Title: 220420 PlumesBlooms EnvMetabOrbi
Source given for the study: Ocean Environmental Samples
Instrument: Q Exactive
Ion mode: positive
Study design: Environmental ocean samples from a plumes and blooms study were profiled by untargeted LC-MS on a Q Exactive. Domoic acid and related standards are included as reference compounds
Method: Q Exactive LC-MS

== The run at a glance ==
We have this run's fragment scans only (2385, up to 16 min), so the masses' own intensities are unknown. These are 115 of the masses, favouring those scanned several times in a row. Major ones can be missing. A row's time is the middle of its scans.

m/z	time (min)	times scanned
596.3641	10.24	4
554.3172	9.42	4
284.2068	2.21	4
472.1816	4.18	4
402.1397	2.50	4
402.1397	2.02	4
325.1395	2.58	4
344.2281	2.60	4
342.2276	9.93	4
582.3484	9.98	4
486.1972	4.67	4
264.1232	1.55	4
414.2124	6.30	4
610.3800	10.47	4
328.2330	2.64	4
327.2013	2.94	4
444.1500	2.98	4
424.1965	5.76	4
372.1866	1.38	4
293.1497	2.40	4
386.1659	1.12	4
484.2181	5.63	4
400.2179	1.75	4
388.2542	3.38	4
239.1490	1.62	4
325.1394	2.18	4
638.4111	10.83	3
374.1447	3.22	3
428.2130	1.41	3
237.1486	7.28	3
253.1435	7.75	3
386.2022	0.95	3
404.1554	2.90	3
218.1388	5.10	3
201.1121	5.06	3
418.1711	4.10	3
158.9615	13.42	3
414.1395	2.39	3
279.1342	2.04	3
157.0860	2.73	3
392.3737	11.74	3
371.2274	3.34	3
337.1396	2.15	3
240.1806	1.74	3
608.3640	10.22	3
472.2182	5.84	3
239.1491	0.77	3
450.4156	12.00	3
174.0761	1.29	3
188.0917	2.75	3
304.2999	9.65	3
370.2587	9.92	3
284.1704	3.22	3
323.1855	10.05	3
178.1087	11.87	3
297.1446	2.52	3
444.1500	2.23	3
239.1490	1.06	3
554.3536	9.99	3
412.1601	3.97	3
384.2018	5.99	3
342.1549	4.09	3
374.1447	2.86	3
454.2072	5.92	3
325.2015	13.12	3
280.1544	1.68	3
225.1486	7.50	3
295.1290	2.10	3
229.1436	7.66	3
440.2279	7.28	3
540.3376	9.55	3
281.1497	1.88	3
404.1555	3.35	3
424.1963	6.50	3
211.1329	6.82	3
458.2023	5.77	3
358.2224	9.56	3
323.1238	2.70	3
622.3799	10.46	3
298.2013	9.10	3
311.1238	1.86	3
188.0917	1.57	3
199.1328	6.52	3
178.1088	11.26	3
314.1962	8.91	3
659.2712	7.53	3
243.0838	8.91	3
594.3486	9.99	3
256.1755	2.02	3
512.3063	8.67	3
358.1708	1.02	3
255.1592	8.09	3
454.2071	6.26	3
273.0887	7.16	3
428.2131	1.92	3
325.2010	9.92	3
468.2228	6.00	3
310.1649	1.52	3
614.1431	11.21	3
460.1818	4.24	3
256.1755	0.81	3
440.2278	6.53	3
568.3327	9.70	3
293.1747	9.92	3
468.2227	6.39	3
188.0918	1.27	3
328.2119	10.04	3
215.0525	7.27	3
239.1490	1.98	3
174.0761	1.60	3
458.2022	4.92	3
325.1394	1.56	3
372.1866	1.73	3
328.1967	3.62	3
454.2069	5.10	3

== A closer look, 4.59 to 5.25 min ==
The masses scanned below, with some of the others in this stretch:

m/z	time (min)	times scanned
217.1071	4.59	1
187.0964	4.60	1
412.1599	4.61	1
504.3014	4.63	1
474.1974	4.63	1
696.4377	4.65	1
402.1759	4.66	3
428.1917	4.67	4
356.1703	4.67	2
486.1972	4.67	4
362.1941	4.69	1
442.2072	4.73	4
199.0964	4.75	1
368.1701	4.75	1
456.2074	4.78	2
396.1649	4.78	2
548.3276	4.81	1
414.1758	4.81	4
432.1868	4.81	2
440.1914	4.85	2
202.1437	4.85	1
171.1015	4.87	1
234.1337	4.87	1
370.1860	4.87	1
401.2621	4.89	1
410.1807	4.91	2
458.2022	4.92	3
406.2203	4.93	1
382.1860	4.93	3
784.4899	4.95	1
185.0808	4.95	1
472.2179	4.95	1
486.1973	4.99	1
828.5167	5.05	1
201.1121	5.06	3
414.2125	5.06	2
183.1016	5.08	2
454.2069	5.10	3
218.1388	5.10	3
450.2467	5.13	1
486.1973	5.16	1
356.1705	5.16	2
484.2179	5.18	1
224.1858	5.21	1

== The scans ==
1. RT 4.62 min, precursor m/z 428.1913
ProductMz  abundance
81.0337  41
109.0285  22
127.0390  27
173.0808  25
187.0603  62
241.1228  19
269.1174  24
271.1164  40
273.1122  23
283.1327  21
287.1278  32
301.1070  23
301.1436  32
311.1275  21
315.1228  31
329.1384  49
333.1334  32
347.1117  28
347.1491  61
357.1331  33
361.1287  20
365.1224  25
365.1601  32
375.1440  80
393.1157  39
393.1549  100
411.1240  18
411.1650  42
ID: Likely formula C20H26O9 ([M+NH4]+, ion C20H30NO9+). Confidence 0.95.
Peak assignments: m/z 411.1650 C20H27O9+ (loss of NH3); m/z 393.1549 C20H25O8+ (loss of H2O + NH3); m/z 375.1440 C20H23O7+ (loss of 2 H2O + NH3); m/z 365.1601 C19H25O7+ (loss of CH5NO2); m/z 365.1224 C18H21O8+; m/z 361.1287 C19H21O7+; m/z 357.1331 C20H21O6+; m/z 347.1491 C19H23O6+; m/z 333.1334 C18H21O6+; m/z 329.1384 C19H21O5+; m/z 315.1228 C18H19O5+; m/z 311.1275 C19H19O4+; m/z 301.1436 C18H21O4+; m/z 301.1070 C17H17O5+; m/z 287.1278 C17H19O4+; m/z 283.1327 C18H19O3+; m/z 269.1174 C17H17O3+; m/z 187.0603 C8H11O5+; m/z 173.0808 C8H13O4+; m/z 127.0390 C6H7O3+; m/z 109.0285 C6H5O2+; m/z 81.0337 C5H5O+

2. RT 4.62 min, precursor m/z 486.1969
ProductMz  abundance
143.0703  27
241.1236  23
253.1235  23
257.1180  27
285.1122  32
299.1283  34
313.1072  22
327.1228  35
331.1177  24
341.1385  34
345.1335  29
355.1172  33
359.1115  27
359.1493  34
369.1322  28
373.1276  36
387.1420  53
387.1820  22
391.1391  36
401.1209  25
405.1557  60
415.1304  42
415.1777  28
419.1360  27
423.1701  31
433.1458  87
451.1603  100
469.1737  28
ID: Likely formula C22H28O11 ([M+NH4]+, ion C22H32NO11+). Confidence 0.97.
Peak assignments: m/z 451.1603 C22H27O10+ (loss of H2O + NH3); m/z 405.1557 C21H25O8+; m/z 391.1391 C20H23O8+; m/z 373.1276 C20H21O7+; m/z 359.1493 C20H23O6+; m/z 355.1172 C20H19O6+; m/z 345.1335 C19H21O6+; m/z 341.1385 C20H21O5+; m/z 327.1228 C19H19O5+; m/z 257.1180 C16H17O3+; m/z 253.1235 C17H17O2+; m/z 143.0703 C7H11O3+

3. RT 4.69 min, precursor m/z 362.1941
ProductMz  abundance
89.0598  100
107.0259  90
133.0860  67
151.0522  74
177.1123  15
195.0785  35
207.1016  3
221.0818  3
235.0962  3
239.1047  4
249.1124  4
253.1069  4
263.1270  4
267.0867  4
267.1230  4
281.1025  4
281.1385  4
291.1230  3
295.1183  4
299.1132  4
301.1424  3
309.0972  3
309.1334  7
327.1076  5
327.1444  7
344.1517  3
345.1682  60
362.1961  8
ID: Likely formula C14H29ClO7 ([M+NH4]+, ion C14H33ClNO7+). Confidence 0.91.
Candidates for C14H29ClO7 [M+NH4]+, with the chance of each: OCCOCCOCCOCCOCCOCCOCCCl, p=0.43; not listed, p=0.57
Peak assignments: m/z 362.1961 C14H33ClNO7+ (precursor); m/z 345.1682 C14H30ClO7+ (loss of NH3); m/z 195.0785 C8H16ClO3+; m/z 177.1123 C8H17O4+; m/z 151.0522 C6H12ClO2+; m/z 133.0860 C6H13O3+; m/z 107.0259 C4H8ClO+; m/z 89.0598 C4H9O2+

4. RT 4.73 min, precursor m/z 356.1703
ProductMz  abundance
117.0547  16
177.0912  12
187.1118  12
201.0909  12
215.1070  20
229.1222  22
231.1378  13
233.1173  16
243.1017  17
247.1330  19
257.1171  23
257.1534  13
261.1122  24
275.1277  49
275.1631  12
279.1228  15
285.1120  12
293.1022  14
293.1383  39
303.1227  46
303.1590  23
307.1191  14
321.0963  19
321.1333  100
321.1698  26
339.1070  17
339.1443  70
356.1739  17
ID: Likely formula C17H22O7 ([M+NH4]+, ion C17H26NO7+). Confidence 0.98.
Peak assignments: m/z 356.1739 C17H26NO7+ (precursor); m/z 339.1443 C17H23O7+ (loss of NH3); m/z 321.1333 C17H21O6+ (loss of H2O + NH3); m/z 303.1227 C17H19O5+ (loss of 2 H2O + NH3); m/z 293.1383 C16H21O5+ (loss of CH5NO2); m/z 293.1022 C15H17O6+; m/z 285.1120 C17H17O4+; m/z 279.1228 C15H19O5+ (loss of C2H7NO2); m/z 275.1277 C16H19O4+; m/z 261.1122 C15H17O4+; m/z 257.1171 C16H17O3+; m/z 247.1330 C15H19O3+; m/z 243.1017 C15H15O3+; m/z 233.1173 C14H17O3+; m/z 231.1378 C15H19O2+; m/z 229.1222 C15H17O2+; m/z 215.1070 C14H15O2+; m/z 187.1118 C13H15O+; m/z 177.0912 C11H13O2+; m/z 117.0547 C5H9O3+

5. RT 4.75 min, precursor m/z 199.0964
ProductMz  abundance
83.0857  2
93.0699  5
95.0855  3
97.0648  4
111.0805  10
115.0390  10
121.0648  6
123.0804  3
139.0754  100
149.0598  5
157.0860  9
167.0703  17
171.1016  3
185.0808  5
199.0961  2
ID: Likely formula C10H14O4 ([M+H]+, ion C10H15O4+). Confidence 0.92.
Peak assignments: m/z 199.0961 C10H15O4+ (precursor); m/z 185.0808 C9H13O4+ (loss of CH2); m/z 167.0703 C9H11O3+ (loss of CH4O); m/z 157.0860 C8H13O3+ (loss of C2H2O); m/z 149.0598 C9H9O2+; m/z 139.0754 C8H11O2+ (loss of C2H4O2); m/z 121.0648 C8H9O+ (loss of C2H6O3); m/z 115.0390 C5H7O3+ (loss of C5H8O); m/z 111.0805 C7H11O+ (loss of C3H4O3); m/z 93.0699 C7H9+

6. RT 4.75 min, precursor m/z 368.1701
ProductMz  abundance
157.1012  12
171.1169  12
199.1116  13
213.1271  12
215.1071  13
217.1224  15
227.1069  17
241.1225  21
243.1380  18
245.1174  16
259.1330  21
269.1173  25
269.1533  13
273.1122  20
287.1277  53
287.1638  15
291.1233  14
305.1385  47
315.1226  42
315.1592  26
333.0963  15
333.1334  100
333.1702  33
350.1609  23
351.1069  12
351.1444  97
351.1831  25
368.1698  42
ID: Ion formula C18H26NO7+; adduct and structure open. Confidence 1.00.
Peak assignments: m/z 368.1698 C18H26NO7+ (precursor); m/z 351.1444 C18H23O7+ (loss of NH3); m/z 350.1609 C18H24NO6+ (loss of H2O); m/z 333.1334 C18H21O6+ (loss of H2O + NH3); m/z 315.1226 C18H19O5+ (loss of 2 H2O + NH3); m/z 305.1385 C17H21O5+ (loss of CH5NO2); m/z 291.1233 C16H19O5+ (loss of C2H7NO2); m/z 287.1277 C17H19O4+; m/z 273.1122 C16H17O4+; m/z 269.1173 C17H17O3+; m/z 259.1330 C16H19O3+; m/z 245.1174 C15H17O3+; m/z 243.1380 C16H19O2+; m/z 241.1225 C16H17O2+; m/z 227.1069 C15H15O2+; m/z 217.1224 C14H17O2+; m/z 215.1071 C14H15O2+; m/z 213.1271 C15H17O+; m/z 199.1116 C14H15O+; m/z 171.1169 C13H15+; m/z 157.1012 C12H13+

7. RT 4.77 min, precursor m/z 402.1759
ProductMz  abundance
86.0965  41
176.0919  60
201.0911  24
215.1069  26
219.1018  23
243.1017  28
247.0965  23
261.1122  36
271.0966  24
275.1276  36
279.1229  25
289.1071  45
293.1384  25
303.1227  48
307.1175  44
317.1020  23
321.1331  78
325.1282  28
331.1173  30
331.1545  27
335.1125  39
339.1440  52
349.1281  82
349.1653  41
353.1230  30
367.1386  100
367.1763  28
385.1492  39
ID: Ion formula C18H28NO9+; adduct and structure open. Confidence 1.00.
Peak assignments: m/z 385.1492 C18H25O9+ (loss of NH3); m/z 367.1386 C18H23O8+ (loss of H2O + NH3); m/z 353.1230 C17H21O8+; m/z 349.1281 C18H21O7+ (loss of 2 H2O + NH3); m/z 339.1440 C17H23O7+ (loss of CH5NO2); m/z 335.1125 C17H19O7+; m/z 331.1173 C18H19O6+; m/z 325.1282 C16H21O7+ (loss of C2H7NO2); m/z 321.1331 C17H21O6+; m/z 317.1020 C17H17O6+; m/z 307.1175 C16H19O6+; m/z 303.1227 C17H19O5+; m/z 293.1384 C16H21O5+; m/z 289.1071 C16H17O5+; m/z 279.1229 C15H19O5+; m/z 275.1276 C16H19O4+; m/z 271.0966 C16H15O4+; m/z 261.1122 C15H17O4+; m/z 243.1017 C15H15O3+; m/z 219.1018 C13H15O3+; m/z 215.1069 C14H15O2+; m/z 201.0911 C13H13O2+; m/z 176.0919 C7H14NO4+

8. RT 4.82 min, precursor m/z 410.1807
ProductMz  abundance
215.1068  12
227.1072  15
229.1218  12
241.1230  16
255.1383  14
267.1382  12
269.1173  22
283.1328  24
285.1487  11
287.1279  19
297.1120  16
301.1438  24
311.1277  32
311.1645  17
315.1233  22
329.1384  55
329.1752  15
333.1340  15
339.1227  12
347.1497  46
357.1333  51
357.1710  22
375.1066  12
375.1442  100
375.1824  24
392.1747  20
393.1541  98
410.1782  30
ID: Likely formula C20H24O8 ([M+NH4]+, ion C20H28NO8+). Confidence 0.98.
Peak assignments: m/z 410.1782 C20H28NO8+ (precursor); m/z 393.1541 C20H25O8+ (loss of NH3); m/z 375.1442 C20H23O7+ (loss of H2O + NH3); m/z 357.1333 C20H21O6+ (loss of 2 H2O + NH3); m/z 347.1497 C19H23O6+ (loss of CH5NO2); m/z 339.1227 C20H19O5+; m/z 333.1340 C18H21O6+ (loss of C2H7NO2); m/z 329.1384 C19H21O5+; m/z 315.1233 C18H19O5+; m/z 311.1277 C19H19O4+; m/z 301.1438 C18H21O4+; m/z 297.1120 C18H17O4+; m/z 287.1279 C17H19O4+; m/z 285.1487 C18H21O3+; m/z 283.1328 C18H19O3+; m/z 269.1173 C17H17O3+; m/z 267.1382 C18H19O2+; m/z 255.1383 C17H19O2+; m/z 241.1230 C16H17O2+; m/z 229.1218 C15H17O2+; m/z 227.1072 C15H15O2+; m/z 215.1068 C14H15O2+

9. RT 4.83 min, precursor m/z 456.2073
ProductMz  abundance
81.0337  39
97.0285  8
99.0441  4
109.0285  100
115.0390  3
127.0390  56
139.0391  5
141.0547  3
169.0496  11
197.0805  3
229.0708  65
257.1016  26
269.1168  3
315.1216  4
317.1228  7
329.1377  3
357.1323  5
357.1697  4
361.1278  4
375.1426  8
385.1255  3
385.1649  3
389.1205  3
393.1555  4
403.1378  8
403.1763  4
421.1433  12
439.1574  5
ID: Tentatively CCC(=O)OC1C(OCC(O)C(O)CO)OC(COC(C)=O)C(O)C1OC(=O)CC or a related isomer (C18H30O12, [M+NH4]+). Confidence 0.50. Class: Saccharolipids.
Peak assignments: m/z 229.0708 C10H13O6+; m/z 169.0496 C8H9O4+; m/z 139.0391 C7H7O3+; m/z 127.0390 C6H7O3+; m/z 109.0285 C6H5O2+; m/z 97.0285 C5H5O2+; m/z 81.0337 C5H5O+

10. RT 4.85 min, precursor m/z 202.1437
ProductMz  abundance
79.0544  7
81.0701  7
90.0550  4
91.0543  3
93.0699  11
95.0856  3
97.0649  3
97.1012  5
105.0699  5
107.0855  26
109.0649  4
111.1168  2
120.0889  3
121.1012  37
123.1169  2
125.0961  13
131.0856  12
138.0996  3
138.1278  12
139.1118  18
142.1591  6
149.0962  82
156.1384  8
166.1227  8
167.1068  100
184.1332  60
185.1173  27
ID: Ion formula C10H20NO3+; adduct and structure open. Confidence 1.00. Class: Lactones.
Peak assignments: m/z 185.1173 C10H17O3+ (loss of NH3); m/z 184.1332 C10H18NO2+ (loss of H2O); m/z 167.1068 C10H15O2+ (loss of H2O + NH3); m/z 166.1227 C10H16NO+ (loss of 2 H2O); m/z 156.1384 C9H18NO+ (loss of CH2O2); m/z 149.0962 C10H13O+ (loss of 2 H2O + NH3); m/z 139.1118 C9H15O+ (loss of CH5NO2); m/z 131.0856 C10H11+; m/z 125.0961 C8H13O+ (loss of C2H7NO2); m/z 121.1012 C9H13+; m/z 107.0855 C8H11+; m/z 105.0699 C8H9+; m/z 97.1012 C7H13+; m/z 93.0699 C7H9+; m/z 81.0701 C6H9+; m/z 79.0544 C6H7+

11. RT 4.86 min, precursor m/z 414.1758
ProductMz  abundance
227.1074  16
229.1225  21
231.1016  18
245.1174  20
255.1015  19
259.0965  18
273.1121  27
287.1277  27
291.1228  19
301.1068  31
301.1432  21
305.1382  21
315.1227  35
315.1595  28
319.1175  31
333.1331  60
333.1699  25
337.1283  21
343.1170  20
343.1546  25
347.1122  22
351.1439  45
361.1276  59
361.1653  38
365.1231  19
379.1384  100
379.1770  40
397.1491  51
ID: Likely formula C19H24O9 ([M+NH4]+, ion C19H28NO9+). Confidence 0.97.
Peak assignments: m/z 397.1491 C19H25O9+ (loss of NH3); m/z 379.1384 C19H23O8+ (loss of H2O + NH3); m/z 365.1231 C18H21O8+; m/z 361.1276 C19H21O7+ (loss of 2 H2O + NH3); m/z 351.1439 C18H23O7+ (loss of CH5NO2); m/z 347.1122 C18H19O7+; m/z 343.1170 C19H19O6+; m/z 337.1283 C17H21O7+ (loss of C2H7NO2); m/z 333.1331 C18H21O6+; m/z 319.1175 C17H19O6+; m/z 315.1227 C18H19O5+; m/z 305.1382 C17H21O5+; m/z 301.1432 C18H21O4+; m/z 301.1068 C17H17O5+; m/z 291.1228 C16H19O5+; m/z 287.1277 C17H19O4+; m/z 273.1121 C16H17O4+; m/z 255.1015 C16H15O3+; m/z 245.1174 C15H17O3+; m/z 231.1016 C14H15O3+; m/z 229.1225 C15H17O2+; m/z 227.1074 C15H15O2+

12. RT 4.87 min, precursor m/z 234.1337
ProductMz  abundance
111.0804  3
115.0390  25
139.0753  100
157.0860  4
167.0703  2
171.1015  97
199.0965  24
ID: Likely formula C10H16O5 ([M+NH4]+, ion C10H20NO5+). Confidence 0.99.
Candidates for C10H16O5 [M+NH4]+, with the chance of each: 7-methoxy-2,6-dimethyl-4,7-dioxoheptanoic acid, COC(=O)C(C)CC(=O)CC(C)C(=O)O, p=0.05; COC(=O)CC1(C(=O)O)CCC(C)(C)O1, p=0.05; COC(=O)CCC(=O)CC(C)(C)C(=O)O (in silico), p=0.03; not listed, p=0.87
Peak assignments: m/z 199.0965 C10H15O4+ (loss of H2O + NH3); m/z 171.1015 C9H15O3+ (loss of CH5NO2); m/z 139.0753 C8H11O2+; m/z 115.0390 C5H7O3+

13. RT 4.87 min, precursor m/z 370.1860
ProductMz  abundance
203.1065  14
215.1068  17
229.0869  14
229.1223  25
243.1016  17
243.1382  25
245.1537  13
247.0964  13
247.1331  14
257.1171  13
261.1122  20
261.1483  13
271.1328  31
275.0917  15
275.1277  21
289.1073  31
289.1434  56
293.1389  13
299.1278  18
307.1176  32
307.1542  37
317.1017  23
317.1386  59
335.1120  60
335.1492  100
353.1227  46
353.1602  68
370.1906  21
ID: Likely formula C18H24O7 ([M+NH4]+, ion C18H28NO7+). Confidence 1.00.
Peak assignments: m/z 370.1906 C18H28NO7+ (precursor); m/z 353.1602 C18H25O7+ (loss of NH3); m/z 335.1492 C18H23O6+ (loss of H2O + NH3); m/z 317.1386 C18H21O5+ (loss of 2 H2O + NH3); m/z 307.1542 C17H23O5+ (loss of CH5NO2); m/z 307.1176 C16H19O6+; m/z 299.1278 C18H19O4+; m/z 293.1389 C16H21O5+ (loss of C2H7NO2); m/z 289.1434 C17H21O4+; m/z 289.1073 C16H17O5+; m/z 275.1277 C16H19O4+; m/z 275.0917 C15H15O5+; m/z 271.1328 C17H19O3+; m/z 261.1483 C16H21O3+; m/z 261.1122 C15H17O4+; m/z 257.1171 C16H17O3+; m/z 247.1331 C15H19O3+; m/z 245.1537 C16H21O2+; m/z 243.1382 C16H19O2+; m/z 243.1016 C15H15O3+; m/z 229.1223 C15H17O2+; m/z 203.1065 C13H15O2+

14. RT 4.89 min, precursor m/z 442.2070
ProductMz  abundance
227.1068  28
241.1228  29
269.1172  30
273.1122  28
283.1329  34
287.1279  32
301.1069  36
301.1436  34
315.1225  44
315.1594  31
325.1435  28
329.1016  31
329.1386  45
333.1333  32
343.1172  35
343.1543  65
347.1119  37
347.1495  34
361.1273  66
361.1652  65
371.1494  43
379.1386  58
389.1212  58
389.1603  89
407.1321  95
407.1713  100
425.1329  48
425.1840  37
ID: Likely formula C21H28O9 ([M+NH4]+, ion C21H32NO9+). Confidence 0.92.
Peak assignments: m/z 407.1713 C21H27O8+ (loss of H2O + NH3); m/z 389.1603 C21H25O7+ (loss of 2 H2O + NH3); m/z 379.1386 C19H23O8+; m/z 371.1494 C21H23O6+; m/z 361.1652 C20H25O6+; m/z 347.1495 C19H23O6+; m/z 347.1119 C18H19O7+; m/z 343.1543 C20H23O5+; m/z 343.1172 C19H19O6+; m/z 333.1333 C18H21O6+; m/z 329.1386 C19H21O5+; m/z 329.1016 C18H17O6+; m/z 325.1435 C20H21O4+; m/z 315.1594 C19H23O4+; m/z 315.1225 C18H19O5+; m/z 301.1436 C18H21O4+; m/z 283.1329 C18H19O3+; m/z 241.1228 C16H17O2+; m/z 227.1068 C15H15O2+

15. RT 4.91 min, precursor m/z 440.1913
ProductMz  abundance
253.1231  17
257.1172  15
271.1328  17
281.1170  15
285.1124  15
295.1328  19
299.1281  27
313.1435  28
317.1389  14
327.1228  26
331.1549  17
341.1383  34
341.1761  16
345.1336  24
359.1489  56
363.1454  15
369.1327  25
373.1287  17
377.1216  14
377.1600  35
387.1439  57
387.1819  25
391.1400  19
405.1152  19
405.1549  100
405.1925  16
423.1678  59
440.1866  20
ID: Likely formula C21H26O9 ([M+NH4]+, ion C21H30NO9+). Confidence 0.96.
Peak assignments: m/z 405.1549 C21H25O8+ (loss of H2O + NH3); m/z 391.1400 C20H23O8+; m/z 387.1439 C21H23O7+ (loss of 2 H2O + NH3); m/z 377.1600 C20H25O7+ (loss of CH5NO2); m/z 373.1287 C20H21O7+; m/z 369.1327 C21H21O6+; m/z 359.1489 C20H23O6+; m/z 345.1336 C19H21O6+; m/z 341.1383 C20H21O5+; m/z 331.1549 C19H23O5+; m/z 327.1228 C19H19O5+; m/z 317.1389 C18H21O5+; m/z 313.1435 C19H21O4+; m/z 299.1281 C18H19O4+; m/z 295.1328 C19H19O3+; m/z 281.1170 C18H17O3+; m/z 271.1328 C17H19O3+; m/z 257.1172 C16H17O3+

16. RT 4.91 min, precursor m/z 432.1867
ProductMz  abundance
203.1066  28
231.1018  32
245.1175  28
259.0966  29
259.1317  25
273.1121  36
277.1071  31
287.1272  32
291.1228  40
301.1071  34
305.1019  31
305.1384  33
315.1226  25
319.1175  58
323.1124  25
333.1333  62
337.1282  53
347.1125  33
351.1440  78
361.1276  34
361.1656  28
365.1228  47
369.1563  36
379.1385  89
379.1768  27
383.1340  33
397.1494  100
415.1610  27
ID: Likely formula C19H26O10 ([M+NH4]+, ion C19H30NO10+). Confidence 0.94.
Peak assignments: m/z 415.1610 C19H27O10+ (loss of NH3); m/z 397.1494 C19H25O9+ (loss of H2O + NH3); m/z 383.1340 C18H23O9+; m/z 379.1385 C19H23O8+ (loss of 2 H2O + NH3); m/z 365.1228 C18H21O8+; m/z 361.1276 C19H21O7+; m/z 351.1440 C18H23O7+; m/z 347.1125 C18H19O7+; m/z 337.1282 C17H21O7+; m/z 333.1333 C18H21O6+; m/z 323.1124 C16H19O7+; m/z 319.1175 C17H19O6+; m/z 315.1226 C18H19O5+; m/z 305.1384 C17H21O5+; m/z 305.1019 C16H17O6+; m/z 301.1071 C17H17O5+; m/z 291.1228 C16H19O5+; m/z 287.1272 C17H19O4+; m/z 273.1121 C16H17O4+; m/z 231.1018 C14H15O3+; m/z 203.1066 C13H15O2+

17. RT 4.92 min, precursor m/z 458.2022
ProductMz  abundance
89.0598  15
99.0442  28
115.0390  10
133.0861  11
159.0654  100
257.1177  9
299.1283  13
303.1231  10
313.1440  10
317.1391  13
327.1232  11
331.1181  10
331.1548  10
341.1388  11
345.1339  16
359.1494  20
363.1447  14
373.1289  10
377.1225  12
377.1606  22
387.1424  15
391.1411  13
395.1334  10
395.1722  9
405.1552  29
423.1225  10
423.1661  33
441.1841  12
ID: Likely formula C21H28O10 ([M+NH4]+, ion C21H32NO10+). Confidence 0.94.
Peak assignments: m/z 423.1661 C21H27O9+ (loss of H2O + NH3); m/z 405.1552 C21H25O8+ (loss of 2 H2O + NH3); m/z 395.1334 C19H23O9+; m/z 377.1606 C20H25O7+; m/z 377.1225 C19H21O8+; m/z 373.1289 C20H21O7+; m/z 363.1447 C19H23O7+; m/z 359.1494 C20H23O6+; m/z 345.1339 C19H21O6+; m/z 341.1388 C20H21O5+; m/z 331.1548 C19H23O5+; m/z 331.1181 C18H19O6+; m/z 327.1232 C19H19O5+; m/z 317.1391 C18H21O5+; m/z 313.1440 C19H21O4+; m/z 299.1283 C18H19O4+; m/z 159.0654 C7H11O4+; m/z 133.0861 C6H13O3+; m/z 115.0390 C5H7O3+; m/z 99.0442 C5H7O2+; m/z 89.0598 C4H9O2+

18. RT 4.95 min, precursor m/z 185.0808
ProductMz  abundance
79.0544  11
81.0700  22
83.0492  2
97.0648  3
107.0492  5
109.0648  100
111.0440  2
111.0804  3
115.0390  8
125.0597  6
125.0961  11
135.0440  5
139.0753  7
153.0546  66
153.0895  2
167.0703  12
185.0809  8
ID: Ion formula C9H13O4+; adduct and structure open. Confidence 1.00.
Peak assignments: m/z 185.0809 C9H13O4+ (precursor); m/z 167.0703 C9H11O3+ (loss of H2O); m/z 153.0546 C8H9O3+ (loss of CH4O); m/z 139.0753 C8H11O2+ (loss of CH2O2); m/z 135.0440 C8H7O2+; m/z 125.0597 C7H9O2+ (loss of C2H4O2); m/z 115.0390 C5H7O3+ (loss of C4H6O); m/z 109.0648 C7H9O+ (loss of C2H4O3); m/z 107.0492 C7H7O+ (loss of C2H6O3); m/z 81.0700 C6H9+; m/z 79.0544 C6H7+

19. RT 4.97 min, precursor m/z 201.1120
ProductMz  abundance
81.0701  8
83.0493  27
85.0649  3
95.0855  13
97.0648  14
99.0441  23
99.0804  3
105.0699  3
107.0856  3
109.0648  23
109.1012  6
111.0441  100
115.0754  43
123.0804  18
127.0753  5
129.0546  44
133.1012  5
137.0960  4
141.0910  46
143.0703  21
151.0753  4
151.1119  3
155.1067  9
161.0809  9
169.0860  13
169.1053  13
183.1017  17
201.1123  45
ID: Ion formula C10H17O4+; adduct and structure open. Confidence 1.00.
Peak assignments: m/z 201.1123 C10H17O4+ (precursor); m/z 183.1017 C10H15O3+ (loss of H2O); m/z 169.0860 C9H13O3+ (loss of CH4O); m/z 161.0809 C7H13O4+ (loss of C3H4); m/z 155.1067 C9H15O2+ (loss of CH2O2); m/z 143.0703 C7H11O3+ (loss of C3H6O); m/z 141.0910 C8H13O2+ (loss of C2H4O2); m/z 137.0960 C9H13O+ (loss of CH2O2 + H2O); m/z 129.0546 C6H9O3+ (loss of C4H8O); m/z 127.0753 C7H11O2+ (loss of C3H6O2); m/z 123.0804 C8H11O+ (loss of C2H6O3); m/z 115.0754 C6H11O2+ (loss of C4H6O2); m/z 111.0441 C6H7O2+ (loss of C4H10O2); m/z 109.1012 C8H13+ (loss of C2H4O4); m/z 109.0648 C7H9O+ (loss of C3H8O3); m/z 99.0441 C5H7O2+; m/z 97.0648 C6H9O+; m/z 95.0855 C7H11+; m/z 83.0493 C5H7O+; m/z 81.0701 C6H9+

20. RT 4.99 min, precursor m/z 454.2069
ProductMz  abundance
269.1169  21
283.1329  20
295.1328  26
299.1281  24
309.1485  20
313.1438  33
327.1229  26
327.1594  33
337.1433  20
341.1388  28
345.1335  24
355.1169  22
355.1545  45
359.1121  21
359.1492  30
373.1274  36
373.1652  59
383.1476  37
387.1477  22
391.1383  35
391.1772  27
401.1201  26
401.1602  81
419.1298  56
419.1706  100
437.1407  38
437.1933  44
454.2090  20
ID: Likely formula C22H28O9 ([M+NH4]+, ion C22H32NO9+). Confidence 0.97. Class: Prenol lipids.
Peak assignments: m/z 454.2090 C22H32NO9+ (precursor); m/z 419.1706 C22H27O8+ (loss of H2O + NH3); m/z 401.1602 C22H25O7+ (loss of 2 H2O + NH3); m/z 391.1383 C20H23O8+; m/z 373.1652 C21H25O6+; m/z 373.1274 C20H21O7+; m/z 359.1492 C20H23O6+; m/z 359.1121 C19H19O7+; m/z 355.1545 C21H23O5+; m/z 355.1169 C20H19O6+; m/z 345.1335 C19H21O6+; m/z 341.1388 C20H21O5+; m/z 337.1433 C21H21O4+; m/z 327.1594 C20H23O4+; m/z 327.1229 C19H19O5+; m/z 313.1438 C19H21O4+; m/z 309.1485 C20H21O3+; m/z 295.1328 C19H19O3+

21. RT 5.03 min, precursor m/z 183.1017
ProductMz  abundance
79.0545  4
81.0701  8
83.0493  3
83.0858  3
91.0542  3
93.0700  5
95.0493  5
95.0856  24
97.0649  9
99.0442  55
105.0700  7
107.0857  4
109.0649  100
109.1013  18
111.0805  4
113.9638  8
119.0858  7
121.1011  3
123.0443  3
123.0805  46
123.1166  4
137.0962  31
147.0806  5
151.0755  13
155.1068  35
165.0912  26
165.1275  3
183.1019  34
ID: Ion formula C10H15O3+; adduct and structure open. Confidence 0.99.
Peak assignments: m/z 183.1019 C10H15O3+ (precursor); m/z 165.0912 C10H13O2+ (loss of H2O); m/z 155.1068 C9H15O2+ (loss of CO); m/z 151.0755 C9H11O2+ (loss of CH4O); m/z 147.0806 C10H11O+ (loss of 2 H2O); m/z 137.0962 C9H13O+ (loss of CH2O2); m/z 123.0805 C8H11O+ (loss of C2H4O2); m/z 119.0858 C9H11+ (loss of CH2O2 + H2O); m/z 111.0805 C7H11O+ (loss of C3H4O2); m/z 109.1013 C8H13+ (loss of C2H2O3); m/z 109.0649 C7H9O+ (loss of C3H6O2); m/z 107.0857 C8H11+ (loss of C2H4O3); m/z 105.0700 C8H9+ (loss of C2H6O3); m/z 99.0442 C5H7O2+ (loss of C5H8O); m/z 97.0649 C6H9O+ (loss of C4H6O2); m/z 95.0856 C7H11+ (loss of C3H4O3); m/z 95.0493 C6H7O+ (loss of C4H8O2); m/z 93.0700 C7H9+ (loss of C3H6O3); m/z 81.0701 C6H9+

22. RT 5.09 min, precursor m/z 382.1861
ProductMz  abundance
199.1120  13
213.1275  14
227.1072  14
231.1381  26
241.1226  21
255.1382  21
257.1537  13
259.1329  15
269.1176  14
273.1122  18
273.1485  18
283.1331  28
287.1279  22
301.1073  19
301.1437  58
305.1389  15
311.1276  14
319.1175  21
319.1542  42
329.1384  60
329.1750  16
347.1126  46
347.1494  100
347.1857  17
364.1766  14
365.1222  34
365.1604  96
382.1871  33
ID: Ion formula C19H28NO7+; adduct and structure open. Confidence 1.00.
Peak assignments: m/z 382.1871 C19H28NO7+ (precursor); m/z 365.1604 C19H25O7+ (loss of NH3); m/z 364.1766 C19H26NO6+ (loss of H2O); m/z 347.1494 C19H23O6+ (loss of H2O + NH3); m/z 329.1384 C19H21O5+ (loss of 2 H2O + NH3); m/z 319.1542 C18H23O5+ (loss of CH5NO2); m/z 319.1175 C17H19O6+; m/z 311.1276 C19H19O4+; m/z 305.1389 C17H21O5+ (loss of C2H7NO2); m/z 301.1437 C18H21O4+; m/z 301.1073 C17H17O5+; m/z 287.1279 C17H19O4+; m/z 283.1331 C18H19O3+; m/z 273.1485 C17H21O3+; m/z 273.1122 C16H17O4+; m/z 269.1176 C17H17O3+; m/z 259.1329 C16H19O3+; m/z 257.1537 C17H21O2+; m/z 255.1382 C17H19O2+; m/z 241.1226 C16H17O2+; m/z 231.1381 C15H19O2+; m/z 213.1275 C15H17O+; m/z 199.1120 C14H15O+

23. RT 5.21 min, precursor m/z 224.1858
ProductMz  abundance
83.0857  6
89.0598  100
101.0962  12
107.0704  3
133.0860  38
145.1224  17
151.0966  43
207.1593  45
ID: Triethylene glycol monobutyl ether, CCCCOCCOCCOCCO; C10H22O4, [M+NH4]+. No standard was run. Confidence 0.96.
Candidates for C10H22O4 [M+NH4]+, with the chance of each: Triethylene glycol monobutyl ether, CCCCOCCOCCOCCO, p=0.96; not listed, p=0.04
Peak assignments: m/z 207.1593 C10H23O4+ (loss of NH3); m/z 151.0966 C6H15O4+ (loss of C4H11N); m/z 145.1224 C8H17O2+; m/z 101.0962 C6H13O+; m/z 89.0598 C4H9O2+; m/z 83.0857 C6H11+

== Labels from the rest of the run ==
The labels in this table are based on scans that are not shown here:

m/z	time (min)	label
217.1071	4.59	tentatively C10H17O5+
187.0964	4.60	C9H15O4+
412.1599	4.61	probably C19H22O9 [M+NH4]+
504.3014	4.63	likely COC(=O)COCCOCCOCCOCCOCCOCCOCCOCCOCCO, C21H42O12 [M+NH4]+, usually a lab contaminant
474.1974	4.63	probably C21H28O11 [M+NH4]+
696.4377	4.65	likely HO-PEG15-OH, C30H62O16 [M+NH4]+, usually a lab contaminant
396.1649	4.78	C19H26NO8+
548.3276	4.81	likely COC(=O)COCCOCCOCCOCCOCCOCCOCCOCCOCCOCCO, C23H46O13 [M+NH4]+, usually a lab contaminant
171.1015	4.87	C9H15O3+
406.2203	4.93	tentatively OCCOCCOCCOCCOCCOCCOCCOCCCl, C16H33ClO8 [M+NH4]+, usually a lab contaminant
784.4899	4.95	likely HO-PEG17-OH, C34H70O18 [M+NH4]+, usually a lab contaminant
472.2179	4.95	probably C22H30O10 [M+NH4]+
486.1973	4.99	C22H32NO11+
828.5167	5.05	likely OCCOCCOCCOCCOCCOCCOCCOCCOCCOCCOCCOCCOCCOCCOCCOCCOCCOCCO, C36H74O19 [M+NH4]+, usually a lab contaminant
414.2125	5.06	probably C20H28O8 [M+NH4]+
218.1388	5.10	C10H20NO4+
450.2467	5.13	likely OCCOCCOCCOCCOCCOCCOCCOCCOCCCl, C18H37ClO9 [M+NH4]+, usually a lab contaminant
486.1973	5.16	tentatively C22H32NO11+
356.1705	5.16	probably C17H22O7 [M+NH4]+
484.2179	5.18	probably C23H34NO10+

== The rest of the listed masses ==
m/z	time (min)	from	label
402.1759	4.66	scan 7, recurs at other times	C18H28NO9+ (perhaps background, or a peak's tail)
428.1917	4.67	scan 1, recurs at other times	probably C20H26O9 [M+NH4]+ (perhaps background, or a peak's tail)
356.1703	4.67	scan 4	probably C17H22O7 [M+NH4]+
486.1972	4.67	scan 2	probably C22H28O11 [M+NH4]+
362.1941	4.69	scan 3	probably C14H29ClO7 [M+NH4]+, in a PEG-type series, so probably a contaminant
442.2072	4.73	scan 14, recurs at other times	probably C21H28O9 [M+NH4]+ (perhaps background, or a peak's tail)
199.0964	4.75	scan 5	probably C10H14O4 [M+H]+
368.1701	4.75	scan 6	C18H26NO7+
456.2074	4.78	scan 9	tentatively CCC(=O)OC1C(OCC(O)C(O)CO)OC(COC(C)=O)C(O)C1OC(=O)CC or an isomer, C18H30O12 [M+NH4]+
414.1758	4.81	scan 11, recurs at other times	probably C19H24O9 [M+NH4]+ (perhaps background, or a peak's tail)
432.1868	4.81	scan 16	probably C19H26O10 [M+NH4]+
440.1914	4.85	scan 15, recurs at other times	probably C21H26O9 [M+NH4]+ (perhaps background, or a peak's tail)
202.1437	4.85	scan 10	C10H20NO3+
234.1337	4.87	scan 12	probably C10H16O5 [M+NH4]+
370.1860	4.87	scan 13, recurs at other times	probably C18H24O7 [M+NH4]+ (perhaps background, or a peak's tail)
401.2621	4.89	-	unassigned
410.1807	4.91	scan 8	probably C20H24O8 [M+NH4]+
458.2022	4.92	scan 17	probably C21H28O10 [M+NH4]+
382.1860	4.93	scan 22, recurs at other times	C19H28NO7+ (perhaps background, or a peak's tail)
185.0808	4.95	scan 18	C9H13O4+
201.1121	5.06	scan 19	C10H17O4+
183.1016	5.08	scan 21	C10H15O3+
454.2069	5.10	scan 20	probably C22H28O9 [M+NH4]+
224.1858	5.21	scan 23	Triethylene glycol monobutyl ether, C10H22O4 [M+NH4]+, usually a lab contaminant